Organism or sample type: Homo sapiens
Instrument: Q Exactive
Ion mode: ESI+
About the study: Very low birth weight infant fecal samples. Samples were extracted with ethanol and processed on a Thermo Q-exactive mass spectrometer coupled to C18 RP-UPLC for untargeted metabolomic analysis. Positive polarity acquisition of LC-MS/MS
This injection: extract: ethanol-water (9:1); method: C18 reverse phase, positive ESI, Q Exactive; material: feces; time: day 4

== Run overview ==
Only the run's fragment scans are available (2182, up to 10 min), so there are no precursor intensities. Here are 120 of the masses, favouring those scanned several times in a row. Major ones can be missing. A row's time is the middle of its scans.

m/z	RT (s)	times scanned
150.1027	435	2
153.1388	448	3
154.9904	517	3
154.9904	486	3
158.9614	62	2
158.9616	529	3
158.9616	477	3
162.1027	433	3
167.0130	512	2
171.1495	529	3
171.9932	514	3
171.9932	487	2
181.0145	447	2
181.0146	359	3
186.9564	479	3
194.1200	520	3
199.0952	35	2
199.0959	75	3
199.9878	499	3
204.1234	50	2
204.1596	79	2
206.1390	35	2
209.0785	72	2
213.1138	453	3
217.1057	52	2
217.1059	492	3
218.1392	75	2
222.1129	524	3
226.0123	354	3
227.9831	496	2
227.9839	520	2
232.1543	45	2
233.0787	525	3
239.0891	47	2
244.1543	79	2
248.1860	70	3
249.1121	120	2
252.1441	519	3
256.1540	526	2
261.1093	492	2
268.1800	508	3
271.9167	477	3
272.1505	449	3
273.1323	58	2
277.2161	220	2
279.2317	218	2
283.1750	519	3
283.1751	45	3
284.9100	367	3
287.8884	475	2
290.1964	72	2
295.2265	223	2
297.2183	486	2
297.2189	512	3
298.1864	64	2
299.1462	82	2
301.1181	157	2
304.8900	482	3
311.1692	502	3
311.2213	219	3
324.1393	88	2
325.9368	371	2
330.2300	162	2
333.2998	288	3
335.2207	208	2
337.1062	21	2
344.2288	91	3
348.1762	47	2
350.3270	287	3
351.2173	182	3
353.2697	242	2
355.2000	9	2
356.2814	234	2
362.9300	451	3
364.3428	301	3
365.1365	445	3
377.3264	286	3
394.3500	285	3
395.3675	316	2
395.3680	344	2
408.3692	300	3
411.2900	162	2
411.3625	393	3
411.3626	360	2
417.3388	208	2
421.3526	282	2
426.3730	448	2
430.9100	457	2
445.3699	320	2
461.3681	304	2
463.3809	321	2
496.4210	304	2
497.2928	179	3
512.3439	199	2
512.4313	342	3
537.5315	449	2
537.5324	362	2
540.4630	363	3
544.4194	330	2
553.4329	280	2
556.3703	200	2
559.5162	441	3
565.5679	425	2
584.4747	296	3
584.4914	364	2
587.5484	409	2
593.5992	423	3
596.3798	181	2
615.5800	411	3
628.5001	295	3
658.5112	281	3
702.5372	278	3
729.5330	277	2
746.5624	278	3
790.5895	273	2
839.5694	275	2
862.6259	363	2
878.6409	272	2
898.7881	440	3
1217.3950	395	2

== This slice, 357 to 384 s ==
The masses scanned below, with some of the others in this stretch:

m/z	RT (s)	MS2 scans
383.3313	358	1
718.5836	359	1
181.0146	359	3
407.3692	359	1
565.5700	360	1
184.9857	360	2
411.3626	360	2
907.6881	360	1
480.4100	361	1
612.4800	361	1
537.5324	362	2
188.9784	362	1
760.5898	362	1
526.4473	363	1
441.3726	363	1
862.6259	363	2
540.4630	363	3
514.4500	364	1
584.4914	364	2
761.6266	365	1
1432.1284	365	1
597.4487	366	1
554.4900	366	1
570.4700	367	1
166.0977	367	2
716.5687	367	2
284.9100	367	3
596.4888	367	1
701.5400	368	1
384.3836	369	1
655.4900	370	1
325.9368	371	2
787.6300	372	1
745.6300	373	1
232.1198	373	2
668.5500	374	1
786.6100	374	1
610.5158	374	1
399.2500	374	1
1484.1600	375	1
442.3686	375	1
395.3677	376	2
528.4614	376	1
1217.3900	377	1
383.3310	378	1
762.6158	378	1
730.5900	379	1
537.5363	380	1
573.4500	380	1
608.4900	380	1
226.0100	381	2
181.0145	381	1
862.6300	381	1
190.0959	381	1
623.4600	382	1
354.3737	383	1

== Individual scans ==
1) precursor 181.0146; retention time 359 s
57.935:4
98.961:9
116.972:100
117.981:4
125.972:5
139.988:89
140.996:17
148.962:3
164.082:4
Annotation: Reads as inorganic or metal-containing ion.

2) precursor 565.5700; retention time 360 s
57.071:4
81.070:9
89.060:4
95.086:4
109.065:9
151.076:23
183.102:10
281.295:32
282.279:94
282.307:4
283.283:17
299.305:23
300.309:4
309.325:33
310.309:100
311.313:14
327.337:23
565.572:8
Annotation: [M+H]+ of C36H72N2O2; probably N-[2-(hexadecanoylamino)ethyl]octadecanamide, CCCCCCCCCCCCCCCCCC(=O)NCCNC(=O)CCCCCCCCCCCCCCC or a near isomer.
Assigned peaks: m/z 57.071 C4H9+ | m/z 81.070 C6H9+ | m/z 109.065 C7H9O+ | m/z 151.076 C9H11O2+ | m/z 281.295 C18H37N2+ | m/z 282.279 C18H36NO+ | m/z 299.305 C18H39N2O+ | m/z 309.325 C20H41N2+ | m/z 310.309 C20H40NO+ | m/z 327.337 C20H43N2O+ | m/z 565.572 C36H73N2O2+ (precursor)

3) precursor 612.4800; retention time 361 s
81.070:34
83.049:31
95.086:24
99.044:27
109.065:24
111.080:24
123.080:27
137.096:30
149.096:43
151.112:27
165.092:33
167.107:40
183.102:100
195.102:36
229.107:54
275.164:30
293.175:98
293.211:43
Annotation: Tentative composition C35H66NO7+.
Assigned peaks: m/z 81.070 C6H9+ | m/z 83.049 C5H7O+ | m/z 95.086 C7H11+ | m/z 99.044 C5H7O2+ | m/z 109.065 C7H9O+ | m/z 111.080 C7H11O+ | m/z 123.080 C8H11O+ | m/z 137.096 C9H13O+ | m/z 149.096 C10H13O+ | m/z 151.112 C10H15O+ | m/z 165.092 C10H13O2+ | m/z 167.107 C10H15O2+ | m/z 183.102 C10H15O3+ | m/z 195.102 C11H15O3+ | m/z 229.107 C11H17O5+ | m/z 275.164 C17H23O3+ | m/z 293.175 C17H25O4+ | m/z 293.211 C18H29O3+

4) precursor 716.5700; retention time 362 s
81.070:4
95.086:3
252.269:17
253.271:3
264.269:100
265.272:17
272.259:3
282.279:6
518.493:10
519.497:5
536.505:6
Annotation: Likely the lipid HexCer 34:1;O3 (C40H77NO9, [M+H]+).
Assigned peaks: m/z 81.070 C6H9+ | m/z 252.269 C17H34N+ | m/z 264.269 C18H34N+ | m/z 282.279 C18H36NO+ | m/z 518.493 C34H64NO2+ | m/z 536.505 C34H66NO3+

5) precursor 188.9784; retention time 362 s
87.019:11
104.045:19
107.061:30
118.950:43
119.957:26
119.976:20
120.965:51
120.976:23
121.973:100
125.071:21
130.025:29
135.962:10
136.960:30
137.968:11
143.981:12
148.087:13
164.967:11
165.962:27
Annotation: Reads as inorganic or metal-containing ion.

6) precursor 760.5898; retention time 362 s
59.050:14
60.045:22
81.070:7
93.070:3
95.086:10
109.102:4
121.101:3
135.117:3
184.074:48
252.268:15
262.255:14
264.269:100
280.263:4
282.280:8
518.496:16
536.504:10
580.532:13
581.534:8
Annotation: Small ions: 95.086 C7H11+, 81.070 C6H9+, 60.045 C2H6NO+, 59.050 C3H7O+.

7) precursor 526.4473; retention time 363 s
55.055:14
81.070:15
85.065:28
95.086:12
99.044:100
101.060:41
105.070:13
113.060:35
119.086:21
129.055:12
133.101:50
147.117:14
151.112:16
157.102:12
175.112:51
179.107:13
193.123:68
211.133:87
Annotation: Tentative formulas, best first: C31H60NO5+ 0.87. Under C31H60NO5+: fragments: 211.133 C12H19O3+, 193.123 C12H17O2+, 179.107 C11H15O2+, 175.112 C12H15O+, 157.102 C12H13+, 151.112 C10H15O+, 147.117 C11H15+, 133.101 C10H13+, 129.055 C6H9O3+, 119.086 C9H11+, 113.060 C6H9O2+, 105.070 C8H9+, 101.060 C5H9O2+, 99.044 C5H7O2+, 95.086 C7H11+, 85.065 C5H9O+, 81.070 C6H9+, 55.055 C4H7+.

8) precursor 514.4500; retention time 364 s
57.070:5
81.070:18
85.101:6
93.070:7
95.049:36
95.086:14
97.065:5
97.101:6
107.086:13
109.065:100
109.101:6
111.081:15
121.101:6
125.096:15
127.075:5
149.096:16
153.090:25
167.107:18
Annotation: Tentative formulas, best first: C30H60NO5+ 0.52. The first would be C30H56O5 as [M+NH4]+. Under C30H60NO5+: fragments: 167.107 C10H15O2+, 153.090 C9H13O2+, 149.096 C10H13O+, 127.075 C7H11O2+, 125.096 C8H13O+, 121.101 C9H13+, 111.081 C7H11O+, 109.101 C8H13+, 109.065 C7H9O+, 107.086 C8H11+, 97.101 C7H13+, 97.065 C6H9O+, 95.086 C7H11+, 95.049 C6H7O+, 93.070 C7H9+, 85.101 C6H13+, 81.070 C6H9+, 57.070 C4H9+.

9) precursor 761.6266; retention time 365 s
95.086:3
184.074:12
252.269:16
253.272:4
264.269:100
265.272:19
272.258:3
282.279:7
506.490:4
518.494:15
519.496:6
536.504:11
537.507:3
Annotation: Tentatively the lipid HexCer 36:1;O3 (C42H81NO9, [M+NH4]+).
Assigned peaks: m/z 252.269 C17H34N+ | m/z 264.269 C18H34N+ | m/z 282.279 C18H36NO+ | m/z 536.504 C34H66NO3+

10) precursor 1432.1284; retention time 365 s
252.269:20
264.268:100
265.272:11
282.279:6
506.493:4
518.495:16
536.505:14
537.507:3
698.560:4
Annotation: Comes out with scan 4, and the two masses fit one molecule, C40H77NO9, as [M+H]+ there and [2M+H]+ here. That would make the ion C80H155N2O18+.
Assigned peaks: m/z 252.269 C17H34N+ | m/z 264.268 C18H34N+ | m/z 282.279 C18H36NO+ | m/z 518.495 C34H64NO2+

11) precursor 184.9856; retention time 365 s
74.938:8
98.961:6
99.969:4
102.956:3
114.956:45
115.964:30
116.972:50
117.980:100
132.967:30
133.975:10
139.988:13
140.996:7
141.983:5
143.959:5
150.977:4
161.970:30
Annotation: Reads as inorganic or metal-containing ion.

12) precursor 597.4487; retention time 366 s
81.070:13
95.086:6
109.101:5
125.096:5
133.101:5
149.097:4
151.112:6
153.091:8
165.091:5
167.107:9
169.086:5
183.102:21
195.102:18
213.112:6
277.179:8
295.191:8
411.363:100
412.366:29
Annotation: Small ions: 95.086 C7H11+, 81.070 C6H9+.

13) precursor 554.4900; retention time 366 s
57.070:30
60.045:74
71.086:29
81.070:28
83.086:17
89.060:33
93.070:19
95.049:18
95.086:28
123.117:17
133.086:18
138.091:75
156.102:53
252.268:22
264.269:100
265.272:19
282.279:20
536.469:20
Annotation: Small ions: 156.102 C8H14NO2+, 123.117 C9H15+, 95.086 C7H11+, 93.070 C7H9+, 89.060 C4H9O2+, 83.086 C6H11+, 81.070 C6H9+, 71.086 C5H11+, 60.045 C2H6NO+, 57.070 C4H9+. Often a marker: 89.060 (polyethylene glycol unit); isomers are possible.

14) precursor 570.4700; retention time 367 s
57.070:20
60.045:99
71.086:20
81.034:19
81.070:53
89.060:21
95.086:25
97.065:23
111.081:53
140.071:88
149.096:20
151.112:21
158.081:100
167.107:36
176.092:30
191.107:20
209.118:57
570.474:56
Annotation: Small ions: 97.065 C6H9O+, 95.086 C7H11+, 89.060 C4H9O2+, 81.070 C6H9+, 81.034 C5H5O+, 71.086 C5H11+, 60.045 C2H6NO+, 57.070 C4H9+. Often a marker: 89.060 (polyethylene glycol unit); isomers are possible.

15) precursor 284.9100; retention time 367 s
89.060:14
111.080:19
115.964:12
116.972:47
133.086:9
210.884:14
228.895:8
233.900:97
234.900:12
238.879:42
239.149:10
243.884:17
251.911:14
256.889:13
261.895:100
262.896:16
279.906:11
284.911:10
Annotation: Reads as inorganic or metal-containing ion.

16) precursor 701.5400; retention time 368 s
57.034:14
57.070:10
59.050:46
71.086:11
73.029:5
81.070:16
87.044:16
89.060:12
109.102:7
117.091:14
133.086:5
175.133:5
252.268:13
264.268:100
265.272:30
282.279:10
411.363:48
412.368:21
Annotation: Small ions: 109.102 C8H13+, 89.060 C4H9O2+, 87.044 C4H7O2+, 81.070 C6H9+, 71.086 C5H11+, 59.050 C3H7O+, 57.070 C4H9+, 57.034 C3H5O+.

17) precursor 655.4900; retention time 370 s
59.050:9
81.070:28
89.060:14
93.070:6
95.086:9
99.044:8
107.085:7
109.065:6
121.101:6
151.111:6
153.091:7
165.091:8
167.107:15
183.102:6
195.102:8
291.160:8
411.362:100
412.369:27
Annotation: Tentative composition C39H68NaO6+.
Assigned peaks: m/z 59.050 C3H7O+ | m/z 81.070 C6H9+ | m/z 93.070 C7H9+ | m/z 95.086 C7H11+ | m/z 99.044 C5H7O2+ | m/z 107.085 C8H11+ | m/z 109.065 C7H9O+ | m/z 121.101 C9H13+ | m/z 151.111 C10H15O+ | m/z 153.091 C9H13O2+ | m/z 165.091 C10H13O2+ | m/z 167.107 C10H15O2+ | m/z 183.102 C10H15O3+ | m/z 195.102 C11H15O3+ | m/z 291.160 C17H23O4+

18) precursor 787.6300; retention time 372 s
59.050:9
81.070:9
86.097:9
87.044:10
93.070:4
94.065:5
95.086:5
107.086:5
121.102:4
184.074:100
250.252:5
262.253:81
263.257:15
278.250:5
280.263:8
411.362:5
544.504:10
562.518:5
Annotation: Small ions: 107.086 C8H11+, 87.044 C4H7O2+, 86.097 C5H12N+, 81.070 C6H9+, 59.050 C3H7O+.

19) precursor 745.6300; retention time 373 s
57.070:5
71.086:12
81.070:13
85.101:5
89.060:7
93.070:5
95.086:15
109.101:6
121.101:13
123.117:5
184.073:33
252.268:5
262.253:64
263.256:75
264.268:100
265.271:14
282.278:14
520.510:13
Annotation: Small ions: 121.101 C9H13+, 109.101 C8H13+, 95.086 C7H11+, 89.060 C4H9O2+, 85.101 C6H13+, 81.070 C6H9+, 71.086 C5H11+.

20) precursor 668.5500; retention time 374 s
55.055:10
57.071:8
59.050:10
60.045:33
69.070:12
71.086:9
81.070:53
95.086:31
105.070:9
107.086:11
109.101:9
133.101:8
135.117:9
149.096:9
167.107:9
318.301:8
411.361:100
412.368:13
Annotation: Tentative composition C39H74NO7+. A better scan would help confirm this.
Assigned peaks: m/z 55.055 C4H7+ | m/z 57.071 C4H9+ | m/z 59.050 C3H7O+ | m/z 69.070 C5H9+ | m/z 71.086 C5H11+ | m/z 81.070 C6H9+ | m/z 95.086 C7H11+ | m/z 105.070 C8H9+ | m/z 107.086 C8H11+ | m/z 109.101 C8H13+ | m/z 133.101 C10H13+ | m/z 135.117 C10H15+ | m/z 149.096 C10H13O+ | m/z 167.107 C10H15O2+ | m/z 318.301 C18H40NO3+

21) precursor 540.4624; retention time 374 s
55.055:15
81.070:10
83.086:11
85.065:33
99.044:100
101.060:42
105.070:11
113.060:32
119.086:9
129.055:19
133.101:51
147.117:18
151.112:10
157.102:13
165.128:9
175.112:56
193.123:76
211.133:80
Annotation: Tentative composition C32H62NO5+.
Assigned peaks: m/z 55.055 C4H7+ | m/z 81.070 C6H9+ | m/z 83.086 C6H11+ | m/z 85.065 C5H9O+ | m/z 99.044 C5H7O2+ | m/z 101.060 C5H9O2+ | m/z 105.070 C8H9+ | m/z 113.060 C6H9O2+ | m/z 119.086 C9H11+ | m/z 129.055 C6H9O3+ | m/z 133.101 C10H13+ | m/z 147.117 C11H15+ | m/z 151.112 C10H15O+ | m/z 157.102 C12H13+ | m/z 165.128 C11H17O+ | m/z 175.112 C12H15O+ | m/z 193.123 C12H17O2+ | m/z 211.133 C12H19O3+

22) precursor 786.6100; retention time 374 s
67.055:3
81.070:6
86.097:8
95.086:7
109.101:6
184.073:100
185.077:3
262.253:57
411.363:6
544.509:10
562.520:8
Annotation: Small ions: 109.101 C8H13+, 95.086 C7H11+, 86.097 C5H12N+, 81.070 C6H9+.

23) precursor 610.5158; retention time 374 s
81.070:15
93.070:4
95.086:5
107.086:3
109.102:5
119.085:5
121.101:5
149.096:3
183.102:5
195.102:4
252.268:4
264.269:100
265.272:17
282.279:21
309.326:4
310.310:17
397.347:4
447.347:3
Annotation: Small ions: 121.101 C9H13+, 119.085 C9H11+, 95.086 C7H11+, 81.070 C6H9+.

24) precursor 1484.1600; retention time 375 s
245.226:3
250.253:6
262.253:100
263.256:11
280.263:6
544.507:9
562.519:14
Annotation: Tentative composition C84H159N2O18+.
Assigned peaks: m/z 250.253 C17H32N+ | m/z 262.253 C18H32N+ | m/z 280.263 C18H34NO+

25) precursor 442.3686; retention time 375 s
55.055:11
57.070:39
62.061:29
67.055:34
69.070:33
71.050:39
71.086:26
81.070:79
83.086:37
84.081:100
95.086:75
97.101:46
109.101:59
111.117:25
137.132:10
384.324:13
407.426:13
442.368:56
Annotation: Likely formula C29H47NO2 ([M+H]+, ion C29H48NO2+). A better scan would help confirm this.
Structure candidates for C29H47NO2 [M+H]+, most likely first: COC1CCC2(C)C(CCC3C4CCC5(CC(C)=C4CC32)OC2CC(C)CNC2C5C)C1 0.12 | CC(CC1CCCCN(C)C1=O)C1CCC2C3CC=C4CC(O)CCC4(C)C3CCC12C 0.08 | CCN1CCCC(CC(C)C2CCC3C4CC=C5CC(O)CCC5(C)C4CCC23C)C1=O 0.05 | CC1=C2CC3C(CCC4CC(C)CCC43C)C2CCC2(C1)OC1CC(C)CN(O)C1C2C 0.03 | something else 0.72
Assigned peaks: m/z 55.055 C4H7+ | m/z 57.070 C4H9+ | m/z 62.061 C2H8NO+ | m/z 67.055 C5H7+ | m/z 69.070 C5H9+ | m/z 71.050 C4H7O+ | m/z 71.086 C5H11+ | m/z 81.070 C6H9+ | m/z 83.086 C6H11+ | m/z 84.081 C5H10N+ | m/z 95.086 C7H11+ | m/z 97.101 C7H13+ | m/z 109.101 C8H13+ | m/z 111.117 C8H15+ | m/z 137.132 C10H17+ | m/z 384.324 C26H42NO+ loss of C3H6O | m/z 442.368 C29H48NO2+ (precursor)

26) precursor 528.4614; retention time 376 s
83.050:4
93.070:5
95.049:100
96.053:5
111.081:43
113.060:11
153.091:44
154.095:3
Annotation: Tentative composition C31H62NO5+. This ion alone may not settle the call.
Assigned peaks: m/z 93.070 C7H9+ | m/z 95.049 C6H7O+ | m/z 111.081 C7H11O+ | m/z 113.060 C6H9O2+ | m/z 153.091 C9H13O2+

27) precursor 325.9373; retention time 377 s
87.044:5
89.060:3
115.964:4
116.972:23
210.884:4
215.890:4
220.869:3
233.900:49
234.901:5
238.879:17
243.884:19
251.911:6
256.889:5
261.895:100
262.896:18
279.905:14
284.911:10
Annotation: Reads as inorganic or metal-containing ion.

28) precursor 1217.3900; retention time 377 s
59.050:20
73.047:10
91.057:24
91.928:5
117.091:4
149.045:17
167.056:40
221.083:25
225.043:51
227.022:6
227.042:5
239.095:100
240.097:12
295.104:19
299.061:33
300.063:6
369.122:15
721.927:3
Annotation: Reads as siloxane background ion.

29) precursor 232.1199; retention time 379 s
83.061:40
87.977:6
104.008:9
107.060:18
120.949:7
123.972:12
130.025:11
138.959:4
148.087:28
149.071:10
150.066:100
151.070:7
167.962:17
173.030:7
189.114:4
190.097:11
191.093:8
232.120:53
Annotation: Likely formula C11H13N5O ([M+H]+, ion C11H14N5O+).
Assigned peaks: m/z 83.061 C4H7N2+ | m/z 107.060 C6H7N2+ | m/z 148.087 C8H10N3+ loss of C3H4N2O | m/z 149.071 C8H9N2O+ loss of C3H5N3 | m/z 150.066 C7H8N3O+ loss of C4H6N2 | m/z 191.093 C9H11N4O+ loss of C2H3N | m/z 232.120 C11H14N5O+ (precursor)

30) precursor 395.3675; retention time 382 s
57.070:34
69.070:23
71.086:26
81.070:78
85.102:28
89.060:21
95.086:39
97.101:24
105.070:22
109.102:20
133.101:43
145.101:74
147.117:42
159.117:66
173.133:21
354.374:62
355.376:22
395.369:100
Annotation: Tentative composition C29H47+.
Assigned peaks: m/z 57.070 C4H9+ | m/z 69.070 C5H9+ | m/z 71.086 C5H11+ | m/z 81.070 C6H9+ | m/z 85.102 C6H13+ | m/z 95.086 C7H11+ | m/z 97.101 C7H13+ | m/z 105.070 C8H9+ | m/z 109.102 C8H13+ | m/z 133.101 C10H13+ | m/z 145.101 C11H13+ | m/z 147.117 C11H15+ | m/z 159.117 C12H15+ | m/z 173.133 C13H17+ | m/z 395.369 C29H47+ (precursor)

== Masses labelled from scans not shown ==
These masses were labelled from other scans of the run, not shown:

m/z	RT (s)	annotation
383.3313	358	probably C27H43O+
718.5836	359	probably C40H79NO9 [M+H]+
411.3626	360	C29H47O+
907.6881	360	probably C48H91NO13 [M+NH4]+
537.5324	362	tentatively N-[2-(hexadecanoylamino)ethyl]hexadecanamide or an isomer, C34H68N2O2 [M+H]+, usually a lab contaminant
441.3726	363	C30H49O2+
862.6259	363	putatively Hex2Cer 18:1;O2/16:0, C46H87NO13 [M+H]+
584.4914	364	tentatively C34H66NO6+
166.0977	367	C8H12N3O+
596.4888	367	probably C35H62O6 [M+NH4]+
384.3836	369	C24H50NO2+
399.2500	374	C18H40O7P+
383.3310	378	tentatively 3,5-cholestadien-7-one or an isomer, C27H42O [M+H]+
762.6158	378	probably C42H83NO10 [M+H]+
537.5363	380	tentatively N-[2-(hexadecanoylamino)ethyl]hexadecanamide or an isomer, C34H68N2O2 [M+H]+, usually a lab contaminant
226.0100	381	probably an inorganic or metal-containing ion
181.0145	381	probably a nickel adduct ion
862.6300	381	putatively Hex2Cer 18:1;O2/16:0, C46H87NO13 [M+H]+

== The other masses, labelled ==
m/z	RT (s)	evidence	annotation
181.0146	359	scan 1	probably an inorganic or metal-containing ion
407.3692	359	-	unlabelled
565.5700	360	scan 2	likely N-[2-(hexadecanoylamino)ethyl]octadecanamide or an isomer, C36H72N2O2 [M+H]+, usually a lab contaminant
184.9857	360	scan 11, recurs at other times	probably an inorganic or metal-containing ion (perhaps background, or a peak's tail)
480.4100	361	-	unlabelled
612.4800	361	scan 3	tentatively C35H66NO7+
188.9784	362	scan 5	probably an inorganic or metal-containing ion
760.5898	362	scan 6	unlabelled
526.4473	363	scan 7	unlabelled
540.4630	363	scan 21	tentatively C32H62NO5+
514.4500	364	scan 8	unlabelled
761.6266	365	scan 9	tentatively HexCer 36:1;O3, C42H81NO9 [M+NH4]+
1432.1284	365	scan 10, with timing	probably [2M+H]+ of the molecule that gives 716.5687 (likely HexCer 34:1;O3)
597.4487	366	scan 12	unlabelled
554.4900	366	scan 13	unlabelled
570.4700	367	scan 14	unlabelled
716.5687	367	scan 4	likely HexCer 34:1;O3, C40H77NO9 [M+H]+
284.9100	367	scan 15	probably an inorganic or metal-containing ion
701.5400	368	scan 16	unlabelled
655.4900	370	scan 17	tentatively C39H68NaO6+
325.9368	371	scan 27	probably an inorganic or metal-containing ion
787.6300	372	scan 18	unlabelled
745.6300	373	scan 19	unlabelled
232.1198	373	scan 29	probably C11H13N5O [M+H]+
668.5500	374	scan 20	tentatively C39H74NO7+
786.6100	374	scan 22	unlabelled
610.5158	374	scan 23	unlabelled
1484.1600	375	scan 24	tentatively C84H159N2O18+
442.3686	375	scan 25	probably C29H47NO2 [M+H]+
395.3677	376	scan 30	tentatively C29H47+
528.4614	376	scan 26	tentatively C31H62NO5+
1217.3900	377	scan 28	probably a siloxane background ion
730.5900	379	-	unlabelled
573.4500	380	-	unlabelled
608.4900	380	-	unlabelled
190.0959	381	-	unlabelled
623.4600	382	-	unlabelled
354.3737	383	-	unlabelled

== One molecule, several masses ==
- At 367 s, 2 masses probably come from one molecule, likely HexCer 34:1;O3 (C40H77NO9): 716.5687 [M+H]+ and 1432.1284 [2M+H]+.